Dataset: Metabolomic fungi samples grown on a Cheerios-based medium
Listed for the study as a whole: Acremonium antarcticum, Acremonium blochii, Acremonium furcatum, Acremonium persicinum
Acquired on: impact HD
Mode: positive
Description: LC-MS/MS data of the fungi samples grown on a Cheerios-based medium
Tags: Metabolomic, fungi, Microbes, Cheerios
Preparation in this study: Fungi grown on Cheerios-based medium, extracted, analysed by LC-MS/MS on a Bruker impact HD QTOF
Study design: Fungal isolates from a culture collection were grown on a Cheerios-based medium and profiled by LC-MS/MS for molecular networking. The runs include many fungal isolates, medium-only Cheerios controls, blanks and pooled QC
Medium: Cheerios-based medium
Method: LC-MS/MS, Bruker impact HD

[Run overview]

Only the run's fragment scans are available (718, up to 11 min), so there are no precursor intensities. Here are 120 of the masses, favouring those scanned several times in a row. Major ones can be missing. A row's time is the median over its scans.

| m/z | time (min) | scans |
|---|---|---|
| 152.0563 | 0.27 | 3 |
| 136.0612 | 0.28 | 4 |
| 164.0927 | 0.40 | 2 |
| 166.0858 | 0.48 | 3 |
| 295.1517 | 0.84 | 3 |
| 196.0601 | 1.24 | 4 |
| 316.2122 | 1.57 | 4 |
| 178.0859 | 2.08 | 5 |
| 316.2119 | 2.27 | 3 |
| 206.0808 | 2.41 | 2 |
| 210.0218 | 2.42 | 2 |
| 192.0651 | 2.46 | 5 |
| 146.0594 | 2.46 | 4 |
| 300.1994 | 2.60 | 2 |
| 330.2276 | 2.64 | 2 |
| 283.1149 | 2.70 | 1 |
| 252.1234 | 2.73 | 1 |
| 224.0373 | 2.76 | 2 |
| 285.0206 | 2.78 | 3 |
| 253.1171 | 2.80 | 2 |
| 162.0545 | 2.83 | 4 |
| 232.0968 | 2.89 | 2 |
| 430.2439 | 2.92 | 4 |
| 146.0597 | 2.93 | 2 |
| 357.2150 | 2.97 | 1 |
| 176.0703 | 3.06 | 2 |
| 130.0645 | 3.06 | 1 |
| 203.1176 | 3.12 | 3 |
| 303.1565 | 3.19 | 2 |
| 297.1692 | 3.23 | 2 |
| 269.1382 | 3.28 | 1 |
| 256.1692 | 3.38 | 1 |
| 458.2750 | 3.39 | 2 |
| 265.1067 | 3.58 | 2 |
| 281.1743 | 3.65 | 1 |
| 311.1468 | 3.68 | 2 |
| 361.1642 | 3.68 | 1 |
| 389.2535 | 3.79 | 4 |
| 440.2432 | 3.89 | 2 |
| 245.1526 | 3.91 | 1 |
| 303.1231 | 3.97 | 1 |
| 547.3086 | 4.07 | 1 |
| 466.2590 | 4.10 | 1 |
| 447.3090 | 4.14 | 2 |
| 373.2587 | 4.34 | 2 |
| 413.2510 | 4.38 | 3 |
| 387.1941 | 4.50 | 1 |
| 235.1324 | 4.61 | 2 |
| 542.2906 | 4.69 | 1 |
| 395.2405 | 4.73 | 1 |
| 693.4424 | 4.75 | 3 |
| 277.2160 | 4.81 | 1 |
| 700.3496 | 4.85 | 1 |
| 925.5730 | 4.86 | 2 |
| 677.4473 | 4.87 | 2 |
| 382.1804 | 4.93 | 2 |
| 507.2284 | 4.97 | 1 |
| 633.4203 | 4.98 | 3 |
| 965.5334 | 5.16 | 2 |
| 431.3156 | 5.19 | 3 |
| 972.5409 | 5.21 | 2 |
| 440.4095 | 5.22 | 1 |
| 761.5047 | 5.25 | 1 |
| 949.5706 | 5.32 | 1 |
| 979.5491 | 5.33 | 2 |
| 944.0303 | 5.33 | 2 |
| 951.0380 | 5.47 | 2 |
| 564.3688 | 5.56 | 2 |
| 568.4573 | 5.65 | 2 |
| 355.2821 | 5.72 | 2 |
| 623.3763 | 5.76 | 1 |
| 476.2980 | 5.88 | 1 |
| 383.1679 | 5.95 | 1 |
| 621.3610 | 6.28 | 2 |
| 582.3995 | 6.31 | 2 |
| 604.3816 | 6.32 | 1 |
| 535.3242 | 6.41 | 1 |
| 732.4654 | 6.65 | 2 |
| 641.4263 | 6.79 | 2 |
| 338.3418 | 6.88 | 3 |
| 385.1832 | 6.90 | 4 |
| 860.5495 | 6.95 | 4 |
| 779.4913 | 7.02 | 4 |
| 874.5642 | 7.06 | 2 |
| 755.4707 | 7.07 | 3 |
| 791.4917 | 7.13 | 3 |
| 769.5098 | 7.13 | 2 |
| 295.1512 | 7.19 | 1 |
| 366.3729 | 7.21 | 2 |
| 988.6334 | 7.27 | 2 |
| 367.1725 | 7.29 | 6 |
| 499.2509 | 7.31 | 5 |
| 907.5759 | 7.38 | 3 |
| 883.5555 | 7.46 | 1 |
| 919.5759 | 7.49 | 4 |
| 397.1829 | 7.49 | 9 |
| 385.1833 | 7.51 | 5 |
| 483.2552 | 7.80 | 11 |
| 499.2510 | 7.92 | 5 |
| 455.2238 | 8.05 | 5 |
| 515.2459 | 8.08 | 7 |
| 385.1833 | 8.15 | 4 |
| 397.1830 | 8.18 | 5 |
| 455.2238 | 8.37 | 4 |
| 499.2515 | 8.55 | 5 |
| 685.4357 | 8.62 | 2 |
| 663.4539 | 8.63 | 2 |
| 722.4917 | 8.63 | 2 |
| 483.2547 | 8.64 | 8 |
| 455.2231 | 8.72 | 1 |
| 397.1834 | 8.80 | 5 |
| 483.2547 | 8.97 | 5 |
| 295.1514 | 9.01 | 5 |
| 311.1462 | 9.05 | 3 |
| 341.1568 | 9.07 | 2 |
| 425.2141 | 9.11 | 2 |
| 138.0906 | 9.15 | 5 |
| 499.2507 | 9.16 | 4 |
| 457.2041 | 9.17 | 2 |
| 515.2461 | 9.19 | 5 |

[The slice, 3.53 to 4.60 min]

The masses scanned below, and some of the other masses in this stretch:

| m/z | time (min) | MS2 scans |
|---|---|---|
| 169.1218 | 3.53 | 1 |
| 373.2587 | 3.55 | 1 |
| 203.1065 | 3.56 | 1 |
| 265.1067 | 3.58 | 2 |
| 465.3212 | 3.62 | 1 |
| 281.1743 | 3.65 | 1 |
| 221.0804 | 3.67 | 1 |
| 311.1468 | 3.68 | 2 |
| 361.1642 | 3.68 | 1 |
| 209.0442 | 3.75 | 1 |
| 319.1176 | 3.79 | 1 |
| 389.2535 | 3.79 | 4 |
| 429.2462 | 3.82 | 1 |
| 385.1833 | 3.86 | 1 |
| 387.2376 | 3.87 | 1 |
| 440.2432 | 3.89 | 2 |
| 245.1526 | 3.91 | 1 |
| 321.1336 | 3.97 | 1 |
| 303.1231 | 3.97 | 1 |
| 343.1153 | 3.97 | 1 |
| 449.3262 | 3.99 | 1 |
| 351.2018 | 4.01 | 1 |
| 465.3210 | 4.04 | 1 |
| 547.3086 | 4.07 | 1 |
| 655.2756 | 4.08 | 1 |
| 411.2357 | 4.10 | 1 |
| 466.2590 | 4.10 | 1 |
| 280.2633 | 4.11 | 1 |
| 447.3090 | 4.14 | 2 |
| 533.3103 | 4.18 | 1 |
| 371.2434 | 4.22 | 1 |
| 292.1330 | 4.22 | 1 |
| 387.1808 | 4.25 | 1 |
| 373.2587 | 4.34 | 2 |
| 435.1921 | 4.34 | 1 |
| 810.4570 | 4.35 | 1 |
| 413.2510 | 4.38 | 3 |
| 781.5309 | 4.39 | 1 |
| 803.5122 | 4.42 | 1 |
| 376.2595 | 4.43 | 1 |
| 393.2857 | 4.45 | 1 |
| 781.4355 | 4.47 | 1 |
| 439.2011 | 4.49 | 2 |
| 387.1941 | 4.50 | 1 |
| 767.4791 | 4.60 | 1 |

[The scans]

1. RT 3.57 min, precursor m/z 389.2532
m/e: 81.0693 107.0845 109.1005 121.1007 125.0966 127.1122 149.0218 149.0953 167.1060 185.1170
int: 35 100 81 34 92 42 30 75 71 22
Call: Likely formula C20H36O7 ([M+H]+, ion C20H37O7+).
Assigned peaks: 81.0693 C6H9+; 107.0845 C8H11+; 109.1005 C8H13+; 121.1007 C9H13+; 125.0966 C8H13O+; 127.1122 C8H15O+; 149.0218 C8H5O3+; 149.0953 C10H13O+; 167.1060 C10H15O2+; 185.1170 C10H17O3+

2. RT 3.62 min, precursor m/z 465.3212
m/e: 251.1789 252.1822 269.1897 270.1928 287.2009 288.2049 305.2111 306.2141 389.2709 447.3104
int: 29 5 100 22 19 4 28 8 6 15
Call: Likely formula C27H44O6 ([M+H]+, ion C27H45O6+). Much of the strong signal is not assigned to this ion.

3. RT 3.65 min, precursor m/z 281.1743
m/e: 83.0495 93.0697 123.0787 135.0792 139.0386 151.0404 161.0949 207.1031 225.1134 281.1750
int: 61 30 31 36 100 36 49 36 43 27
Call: The ion is C16H25O4+.
Assigned peaks: 83.0495 C5H7O+; 93.0697 C7H9+; 135.0792 C9H11O+; 139.0386 C7H7O3+; 161.0949 C11H13O+; 225.1134 C12H17O4+; 281.1750 precursor

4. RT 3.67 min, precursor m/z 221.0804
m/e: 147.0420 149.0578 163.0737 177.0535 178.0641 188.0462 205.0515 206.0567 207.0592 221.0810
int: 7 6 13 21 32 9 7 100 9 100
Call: Likely Eugenitin, COc1cc2oc(C)cc(=O)c2c(O)c1C or a close isomer (C12H12O4, [M+H]+). Class: Benzopyrans.
Structure candidates for C12H12O4 [M+H]+, most likely first: Eugenitin, COc1cc2oc(C)cc(=O)c2c(O)c1C, p=0.30; 2,6-dimethyl-5-methoxyl-7-hydroxylchromone, COc1c(C)c(O)cc2oc(C)cc(=O)c12, p=0.06; Isoeugenitin, COc1cc(O)c2c(=O)cc(C)oc2c1C, p=0.04; other, p=0.60
Assigned peaks: 147.0420 C9H7O2+; 149.0578 C9H9O2+; 163.0737 C10H11O2+; 177.0535 C10H9O3+; 221.0810 precursor

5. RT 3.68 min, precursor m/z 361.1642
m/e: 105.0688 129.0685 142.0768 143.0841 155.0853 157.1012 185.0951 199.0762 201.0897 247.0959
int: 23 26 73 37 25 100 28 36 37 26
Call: [M+H]+ of C20H24O6, probably Triptolide, CC(C)C12OC1C1OC13C1(C)CCC4=C(COC4=O)C1CC1OC13C2O.
Structure candidates for C20H24O6 [M+H]+, most likely first: Triptolide, CC(C)C12OC1C1OC13C1(C)CCC4=C(COC4=O)C1CC1OC13C2O, p=0.81; other, p=0.19
Assigned peaks: 105.0688 C8H9+; 129.0685 C10H9+; 143.0841 C11H11+; 155.0853 C12H11+; 157.1012 C12H13+; 185.0951 C13H13O+; 199.0762 C13H11O2+; 201.0897 C13H13O2+; 247.0959 C14H15O4+

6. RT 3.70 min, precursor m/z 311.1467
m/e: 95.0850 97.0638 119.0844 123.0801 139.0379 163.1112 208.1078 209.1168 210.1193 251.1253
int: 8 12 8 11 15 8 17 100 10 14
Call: Ion formula probably C16H23O6+.
Assigned peaks: 95.0850 C7H11+; 97.0638 C6H9O+; 119.0844 C9H11+; 139.0379 C7H7O3+; 163.1112 C11H15O+; 209.1168 C12H17O3+; 251.1253 C14H19O4+

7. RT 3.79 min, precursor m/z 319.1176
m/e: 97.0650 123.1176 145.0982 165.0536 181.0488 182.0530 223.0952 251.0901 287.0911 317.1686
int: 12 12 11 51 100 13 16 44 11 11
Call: [M+H]+ of C17H18O6, probably Dechlorogriseofulvin, COC1=CC(=O)CC(C)C12Oc1cc(OC)cc(OC)c1C2=O. Class: Benzofurans.
Structure candidates for C17H18O6 [M+H]+, most likely first: Dechlorogriseofulvin, COC1=CC(=O)CC(C)C12Oc1cc(OC)cc(OC)c1C2=O, p=0.75; COC1=CC(=O)C2(Oc3cc(OC)cc(OC)c3C2=O)C(C)C1, p=0.09; other, p=0.16
Assigned peaks: 97.0650 C6H9O+; 123.1176 C9H15+; 165.0536 C9H9O3+; 181.0488 C9H9O4+; 223.0952 C12H15O4+; 251.0901 C13H15O5+; 287.0911 C16H15O5+

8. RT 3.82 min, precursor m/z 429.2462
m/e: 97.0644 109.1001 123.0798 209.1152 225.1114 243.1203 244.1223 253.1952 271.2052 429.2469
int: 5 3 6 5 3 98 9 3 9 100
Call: Tentative formulas, best first: C22H37O8+, score 0.53. If C22H37O8+: fragments: 271.2052 C19H27O+, 243.1203 C12H19O5+, 209.1152 C12H17O3+, 97.0644 C6H9O+.

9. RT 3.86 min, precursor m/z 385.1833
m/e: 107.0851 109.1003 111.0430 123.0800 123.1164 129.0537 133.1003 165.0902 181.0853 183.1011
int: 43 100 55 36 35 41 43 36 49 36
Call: Tentative formulas, best first: C19H29O8+, score 0.20. Small ions: 123.1164 C9H15+.

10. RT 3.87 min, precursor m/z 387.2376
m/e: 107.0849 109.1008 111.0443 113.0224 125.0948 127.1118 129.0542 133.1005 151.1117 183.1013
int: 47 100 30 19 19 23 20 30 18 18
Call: Tentative formulas, best first: C20H35O7+, score 0.60. The first would be C20H34O7 as [M+H]+. If C20H35O7+: assigned ions: 183.1013 C10H15O3+, 151.1117 C10H15O+, 133.1005 C10H13+, 129.0542 C6H9O3+, 127.1118 C8H15O+, 125.0948 C8H13O+, 113.0224 C5H5O3+, 111.0443 C6H7O2+, 109.1008 C8H13+, 107.0849 C8H11+.

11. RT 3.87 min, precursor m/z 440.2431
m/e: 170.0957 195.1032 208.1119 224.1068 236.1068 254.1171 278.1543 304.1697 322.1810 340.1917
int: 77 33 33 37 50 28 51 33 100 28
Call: Tentative formulas, best first: C26H34NO5+, score 0.54. If C26H34NO5+: assigned ions: 340.1917 C21H26NO3+, 322.1810 C21H24NO2+, 304.1697 C21H22NO+, 278.1543 C19H20NO+, 254.1171 C16H16NO2+, 236.1068 C16H14NO+, 224.1068 C15H14NO+, 208.1119 C15H14N+, 170.0957 C12H12N+.

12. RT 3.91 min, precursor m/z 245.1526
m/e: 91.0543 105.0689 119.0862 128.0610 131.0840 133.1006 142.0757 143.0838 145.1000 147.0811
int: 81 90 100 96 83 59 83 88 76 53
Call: The ion is C16H21O2+.
Assigned peaks: 91.0543 C7H7+; 105.0689 C8H9+; 119.0862 C9H11+; 131.0840 C10H11+; 133.1006 C10H13+; 143.0838 C11H11+; 145.1000 C11H13+; 147.0811 C10H11O+

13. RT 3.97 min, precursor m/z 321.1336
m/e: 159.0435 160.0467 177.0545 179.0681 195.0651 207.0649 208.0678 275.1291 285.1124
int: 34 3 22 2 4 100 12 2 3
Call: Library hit: mycophenolic acid; C17H20O6; [M+H]+; OC(=O)CCC(C)=CCc1c(O)c2c(c(C)c1OC)COC2=O. Belongs to Isocoumarans.
Assigned peaks: 159.0435 C10H7O2+; 177.0545 C10H9O3+; 179.0681 C10H11O3+; 195.0651 C10H11O4+ from *c1c(O)c2c(c(C)c1OC)COC2=O; 207.0649 C11H11O4+ from *Cc1c(O)c2c(c(C)c1OC)COC2=O; 275.1291 C16H19O4+; 285.1124 C17H17O4+

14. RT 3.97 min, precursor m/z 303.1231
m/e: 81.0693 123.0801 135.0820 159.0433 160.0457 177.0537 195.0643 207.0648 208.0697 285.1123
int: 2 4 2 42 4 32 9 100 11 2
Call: Elutes with scan 13, and the two masses fit one molecule, C17H20O6, as [M+H]+ there and [M+H-H2O]+ here. [M+H-H2O]+ of C17H20O6, probably mycophenolic acid, COc1c(C)c2c(c(O)c1CC=C(C)CCC(=O)O)C(=O)OC2. Class: Isocoumarans.
Structure candidates for C17H20O6 [M+H-H2O]+, most likely first: mycophenolic acid, COc1c(C)c2c(c(O)c1CC=C(C)CCC(=O)O)C(=O)OC2, p=0.86; COc1c(C)c2c(c(O)c1CC=C(C)CCC(=O)O)CC(=O)O2, p=0.03; other, p=0.11
Assigned peaks: 159.0433 C10H7O2+; 177.0537 C10H9O3+; 195.0643 C10H11O4+ from *c1c(O)c2c(c(C)c1OC)COC2=O; 207.0648 C11H11O4+ from *Cc1c(O)c2c(c(C)c1OC)COC2=O

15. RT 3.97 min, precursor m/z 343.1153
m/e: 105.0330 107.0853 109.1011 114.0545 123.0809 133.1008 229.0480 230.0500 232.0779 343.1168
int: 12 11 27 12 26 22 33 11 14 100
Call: Appears at about the same time as scan 13, and together they fit one molecule, C17H20O6, as [M+H]+ there and [M+Na]+ here. The ion is then C17H20NaO6+.
Assigned peaks: 105.0330 C7H5O+; 107.0853 C8H11+; 109.1011 C8H13+; 133.1008 C10H13+; 343.1168 precursor

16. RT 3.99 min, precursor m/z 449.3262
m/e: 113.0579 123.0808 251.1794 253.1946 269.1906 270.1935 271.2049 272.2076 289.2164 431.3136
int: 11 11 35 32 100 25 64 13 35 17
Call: Ion formula probably C27H45O5+. Much of the strong signal is not assigned to this ion.

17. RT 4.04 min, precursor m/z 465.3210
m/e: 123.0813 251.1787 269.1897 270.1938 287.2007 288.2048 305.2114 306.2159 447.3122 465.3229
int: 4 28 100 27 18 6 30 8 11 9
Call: Likely formula C27H44O6 ([M+H]+, ion C27H45O6+). Much of the strong signal is not assigned to this ion.

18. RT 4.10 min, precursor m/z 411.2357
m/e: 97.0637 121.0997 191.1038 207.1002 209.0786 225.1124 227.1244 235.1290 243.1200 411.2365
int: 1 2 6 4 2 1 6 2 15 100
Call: Ion formula probably C22H35O7+. Another ion of the same compound would help confirm this.
Assigned peaks: 97.0637 C6H9O+; 121.0997 C9H13+; 191.1038 C12H15O2+; 207.1002 C12H15O3+; 209.0786 C11H13O4+; 225.1124 C12H17O4+; 243.1200 C12H19O5+; 411.2365 precursor

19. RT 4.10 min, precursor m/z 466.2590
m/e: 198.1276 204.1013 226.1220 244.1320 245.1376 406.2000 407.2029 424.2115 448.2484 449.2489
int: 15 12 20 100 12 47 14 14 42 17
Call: Ion formula probably C28H36NO5+.
Assigned peaks: 198.1276 C14H16N+; 204.1013 C12H14NO2+; 226.1220 C15H16NO+; 244.1320 C15H18NO2+; 406.2000 C25H28NO4+; 424.2115 C25H30NO5+; 448.2484 C28H34NO4+

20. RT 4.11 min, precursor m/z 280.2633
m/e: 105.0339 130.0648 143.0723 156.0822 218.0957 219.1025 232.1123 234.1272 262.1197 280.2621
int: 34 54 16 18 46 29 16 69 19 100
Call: No annotation.

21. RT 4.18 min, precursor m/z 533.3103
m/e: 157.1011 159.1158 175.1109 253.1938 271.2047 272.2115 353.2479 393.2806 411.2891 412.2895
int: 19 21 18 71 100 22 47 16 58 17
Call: Ion formula probably C30H45O8+.
Assigned peaks: 157.1011 C12H13+; 159.1158 C12H15+; 175.1109 C12H15O+; 253.1938 C19H25+; 271.2047 C19H27O+; 353.2479 C24H33O2+; 411.2891 C27H39O3+

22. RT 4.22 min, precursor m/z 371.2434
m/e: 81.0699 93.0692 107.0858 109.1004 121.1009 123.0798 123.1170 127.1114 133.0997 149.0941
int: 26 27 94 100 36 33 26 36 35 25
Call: Ion formula probably C20H35O6+.
Assigned peaks: 81.0699 C6H9+; 93.0692 C7H9+; 107.0858 C8H11+; 109.1004 C8H13+; 121.1009 C9H13+; 123.1170 C9H15+; 127.1114 C8H15O+; 133.0997 C10H13+; 149.0941 C10H13O+

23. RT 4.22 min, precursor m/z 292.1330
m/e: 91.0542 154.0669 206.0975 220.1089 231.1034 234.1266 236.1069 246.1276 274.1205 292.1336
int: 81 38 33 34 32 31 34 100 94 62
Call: Likely formula C19H17NO2 ([M+H]+, ion C19H18NO2+).
Assigned peaks: 91.0542 C7H7+; 206.0975 C15H12N+; 220.1089 C16H14N+; 234.1266 C17H16N+; 236.1069 C16H14NO+; 246.1276 C18H16N+; 274.1205 C19H16NO+; 292.1336 precursor

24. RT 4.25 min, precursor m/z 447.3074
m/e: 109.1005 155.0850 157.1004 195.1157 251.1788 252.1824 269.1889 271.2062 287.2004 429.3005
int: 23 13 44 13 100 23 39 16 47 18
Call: Likely formula C27H42O5 ([M+H]+, ion C27H43O5+). Class: Steroids and steroid derivatives.
Assigned peaks: 109.1005 C8H13+; 155.0850 C12H11+; 157.1004 C12H13+; 195.1157 C15H15+; 269.1889 C19H25O+; 271.2062 C19H27O+; 287.2004 C19H27O2+; 429.3005 C27H41O4+

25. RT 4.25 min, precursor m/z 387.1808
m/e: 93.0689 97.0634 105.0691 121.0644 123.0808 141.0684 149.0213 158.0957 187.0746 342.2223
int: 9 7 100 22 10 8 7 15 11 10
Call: Ion formula probably C22H27O6+.
Structure candidates for C22H26O6 [M+H]+, most likely first: Cc1ccc(C2OC3COC(c4ccc(C)cc4)OC3C(C(O)CO)O2)cc1, p=0.47; other, p=0.53
Assigned peaks: 93.0689 C7H9+; 97.0634 C6H9O+; 105.0691 C8H9+; 121.0644 C8H9O+; 141.0684 C11H9+; 149.0213 C8H5O3+; 187.0746 C12H11O2+

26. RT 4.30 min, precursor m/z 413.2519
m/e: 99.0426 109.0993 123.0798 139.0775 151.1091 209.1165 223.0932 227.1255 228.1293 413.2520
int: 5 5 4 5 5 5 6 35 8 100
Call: No confident match or formula.

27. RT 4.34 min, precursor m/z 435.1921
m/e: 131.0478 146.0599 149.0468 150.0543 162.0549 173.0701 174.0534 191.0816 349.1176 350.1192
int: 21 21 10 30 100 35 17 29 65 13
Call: The ion is C25H27N2O5+. Class: Carboxylic acids and derivatives.
Assigned peaks: 131.0478 C9H7O+; 146.0599 C9H8NO+; 150.0543 C8H8NO2+; 162.0549 C9H8NO2+; 173.0701 C10H9N2O+; 174.0534 C10H8NO2+; 191.0816 C10H11N2O2+

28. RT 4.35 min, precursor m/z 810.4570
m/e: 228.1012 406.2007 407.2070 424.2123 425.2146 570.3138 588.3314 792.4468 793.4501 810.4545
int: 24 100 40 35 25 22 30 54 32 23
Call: Precursor loses H2O to 792.4468.

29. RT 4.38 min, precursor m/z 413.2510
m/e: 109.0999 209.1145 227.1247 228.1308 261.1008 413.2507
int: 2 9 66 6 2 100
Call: Tentative formulas, best first: C20H38NaO7+, score 0.15.

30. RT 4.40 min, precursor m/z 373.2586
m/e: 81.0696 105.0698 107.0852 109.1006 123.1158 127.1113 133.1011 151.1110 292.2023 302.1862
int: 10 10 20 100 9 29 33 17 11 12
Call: The ion is C20H37O6+.
Structure candidates, most likely first: verbalactone, CCCCCC1CC(O)CC(=O)OC(CCCCC)CC(O)CC(=O)O1 as [M+H]+, p=0.09; 4-Hydroxy-10-methyl-2-oxecanone, CC1CCCCCC(O)CC(=O)O1 as [2M+H]+, p=0.04; 4-hydroxy-6-(3-methylbutyl)oxan-2-one, CC(C)CCC1CC(O)CC(=O)O1 as [2M+H]+, p=0.04; 4-hydroxy-6-pentyloxan-2-one, CCCCCC1CC(O)CC(=O)O1 as [2M+H]+, p=0.03; other, p=0.80
Assigned peaks: 81.0696 C6H9+; 105.0698 C8H9+; 107.0852 C8H11+; 109.1006 C8H13+; 123.1158 C9H15+; 127.1113 C8H15O+; 133.1011 C10H13+; 151.1110 C10H15O+

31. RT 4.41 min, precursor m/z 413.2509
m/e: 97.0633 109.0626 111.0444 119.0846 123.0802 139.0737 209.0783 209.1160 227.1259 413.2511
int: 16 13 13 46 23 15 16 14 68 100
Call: Tentative formulas, best first: C20H38NaO7+, score 0.14.

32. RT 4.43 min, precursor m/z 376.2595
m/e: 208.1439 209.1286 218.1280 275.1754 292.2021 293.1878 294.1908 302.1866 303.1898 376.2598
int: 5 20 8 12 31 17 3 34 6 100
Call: [M+H]+ of C21H33N3O3, probably CC(C)(C)C(=O)Nc1cc(NC(=O)C(C)(C)C)cc(NC(=O)C(C)(C)C)c1. Class: Benzene and substituted derivatives.
Structure candidates for C21H33N3O3 [M+H]+, most likely first: CC(C)(C)C(=O)Nc1cc(NC(=O)C(C)(C)C)cc(NC(=O)C(C)(C)C)c1, p=0.71; other, p=0.29
Assigned peaks: 208.1439 C11H18N3O+; 209.1286 C11H17N2O2+; 218.1280 C12H16N3O+; 275.1754 C16H23N2O2+ from *c1cc(NC(=O)C(C)(C)C)cc(NC(=O)C(C)(C)C)c1; 302.1866 C17H24N3O2+; 376.2598 precursor

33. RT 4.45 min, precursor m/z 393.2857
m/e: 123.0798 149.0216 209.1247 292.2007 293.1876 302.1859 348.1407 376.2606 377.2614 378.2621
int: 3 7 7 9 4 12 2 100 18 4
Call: Appears at about the same time as scan 32, and the two masses fit one molecule, C21H33N3O3, as [M+H]+ there and [M+NH4]+ here. Tentatively CC(C)(C)C(=O)Nc1cc(NC(=O)C(C)(C)C)cc(NC(=O)C(C)(C)C)c1 (C21H33N3O3, [M+NH4]+). Class: Benzene and substituted derivatives.
Structure candidates for C21H33N3O3 [M+NH4]+, most likely first: CC(C)(C)C(=O)Nc1cc(NC(=O)C(C)(C)C)cc(NC(=O)C(C)(C)C)c1, p=0.65; N-[3,5-bis(2-methylbutanoylamino)phenyl]-2-methylbutanamide, CCC(C)C(=O)Nc1cc(NC(=O)C(C)CC)cc(NC(=O)C(C)CC)c1, p=0.05; other, p=0.30
Assigned peaks: 149.0216 C8H5O3+; 292.2007 C16H26N3O2+; 376.2606 C21H34N3O3+

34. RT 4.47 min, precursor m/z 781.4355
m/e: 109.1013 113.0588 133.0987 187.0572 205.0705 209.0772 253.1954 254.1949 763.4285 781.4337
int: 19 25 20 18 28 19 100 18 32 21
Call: Ion formula probably C41H65O14+.
Assigned peaks: 109.1013 C8H13+; 113.0588 C6H9O2+; 205.0705 C8H13O6+; 253.1954 C19H25+; 763.4285 C41H63O13+; 781.4337 precursor

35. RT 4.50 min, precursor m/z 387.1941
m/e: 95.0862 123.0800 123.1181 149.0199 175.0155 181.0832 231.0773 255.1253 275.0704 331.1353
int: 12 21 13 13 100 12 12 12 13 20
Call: Small ions: 95.0862 C7H11+.

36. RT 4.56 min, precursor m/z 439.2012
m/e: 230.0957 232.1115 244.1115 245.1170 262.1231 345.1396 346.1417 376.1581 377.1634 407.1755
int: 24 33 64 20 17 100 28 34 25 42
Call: Tentative formulas, best first: C28H27N2O3+, score 0.33. Precursor loses CH4O to 407.1755.

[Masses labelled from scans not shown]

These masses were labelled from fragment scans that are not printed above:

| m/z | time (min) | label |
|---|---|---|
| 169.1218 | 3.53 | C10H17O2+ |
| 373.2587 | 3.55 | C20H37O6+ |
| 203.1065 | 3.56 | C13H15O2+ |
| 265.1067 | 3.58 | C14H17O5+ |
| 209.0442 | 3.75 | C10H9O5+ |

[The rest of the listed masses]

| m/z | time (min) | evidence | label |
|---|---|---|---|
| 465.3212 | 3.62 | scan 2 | probably C27H44O6 [M+H]+ (the spectrum may be mixed) |
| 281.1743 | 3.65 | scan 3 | C16H25O4+ |
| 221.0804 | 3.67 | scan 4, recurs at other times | likely Eugenitin or an isomer, C12H12O4 [M+H]+ (perhaps background, or a peak's tail) |
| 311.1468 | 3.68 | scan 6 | tentatively C16H23O6+ |
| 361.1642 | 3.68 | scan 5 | likely Triptolide, C20H24O6 [M+H]+ |
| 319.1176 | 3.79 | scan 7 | likely Dechlorogriseofulvin, C17H18O6 [M+H]+ |
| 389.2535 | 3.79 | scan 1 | probably C20H36O7 [M+H]+ |
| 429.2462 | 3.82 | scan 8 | unlabelled |
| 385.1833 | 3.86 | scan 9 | unlabelled |
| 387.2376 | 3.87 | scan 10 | unlabelled |
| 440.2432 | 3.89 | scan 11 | unlabelled |
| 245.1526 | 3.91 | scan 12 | C16H21O2+ |
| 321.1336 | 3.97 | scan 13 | putatively mycophenolic acid, C17H20O6 [M+H]+ |
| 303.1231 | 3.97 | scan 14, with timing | probably [M+H-H2O]+ of the molecule that gives 321.1336 (putatively mycophenolic acid) |
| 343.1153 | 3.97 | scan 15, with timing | probably [M+Na]+ of the molecule that gives 321.1336 (putatively mycophenolic acid) |
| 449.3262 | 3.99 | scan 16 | tentatively C27H45O5+ (the spectrum may be mixed) |
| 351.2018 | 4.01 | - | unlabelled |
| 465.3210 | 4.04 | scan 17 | probably C27H44O6 [M+H]+ (the spectrum may be mixed) |
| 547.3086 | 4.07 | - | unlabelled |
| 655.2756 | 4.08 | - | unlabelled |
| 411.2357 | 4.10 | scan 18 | tentatively C22H35O7+ |
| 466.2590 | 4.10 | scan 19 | tentatively C28H36NO5+ |
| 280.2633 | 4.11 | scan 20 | unlabelled |
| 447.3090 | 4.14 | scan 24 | probably C27H42O5 [M+H]+ |
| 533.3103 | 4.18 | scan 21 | tentatively C30H45O8+ |
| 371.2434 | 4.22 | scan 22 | tentatively C20H35O6+ |
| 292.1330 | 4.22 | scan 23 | probably C19H17NO2 [M+H]+ |
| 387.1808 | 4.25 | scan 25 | tentatively C22H27O6+ |
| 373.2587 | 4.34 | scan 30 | C20H37O6+ |
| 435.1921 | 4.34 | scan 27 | C25H27N2O5+ |
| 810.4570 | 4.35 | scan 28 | unlabelled |
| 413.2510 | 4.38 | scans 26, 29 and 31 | unlabelled |
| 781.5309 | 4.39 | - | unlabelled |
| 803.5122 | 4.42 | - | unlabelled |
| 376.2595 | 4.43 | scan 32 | likely CC(C)(C)C(=O)Nc1cc(NC(=O)C(C)(C)C)cc(NC(=O)C(C)(C)C)c1, C21H33N3O3 [M+H]+, usually a lab contaminant |
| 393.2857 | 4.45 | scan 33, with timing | probably [M+NH4]+ of the molecule that gives 376.2595 (C21H33N3O3), usually a lab contaminant |
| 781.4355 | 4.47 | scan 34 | tentatively C41H65O14+ |
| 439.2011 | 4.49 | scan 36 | unlabelled |
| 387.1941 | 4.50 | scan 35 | unlabelled |
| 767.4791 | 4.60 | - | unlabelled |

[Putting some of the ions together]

- At 3.97 min, 3 masses probably come from one molecule, putatively mycophenolic acid (C17H20O6): 321.1336 [M+H]+, 343.1153 [M+Na]+ and 303.1231 [M+H-H2O]+.
- At 4.43 min, 2 masses probably come from one molecule, likely CC(C)(C)C(=O)Nc1cc(NC(=O)C(C)(C)C)cc(NC(=O)C(C)(C)C)c1 (C21H33N3O3), usually a lab contaminant: 376.2595 [M+H]+ and 393.2857 [M+NH4]+.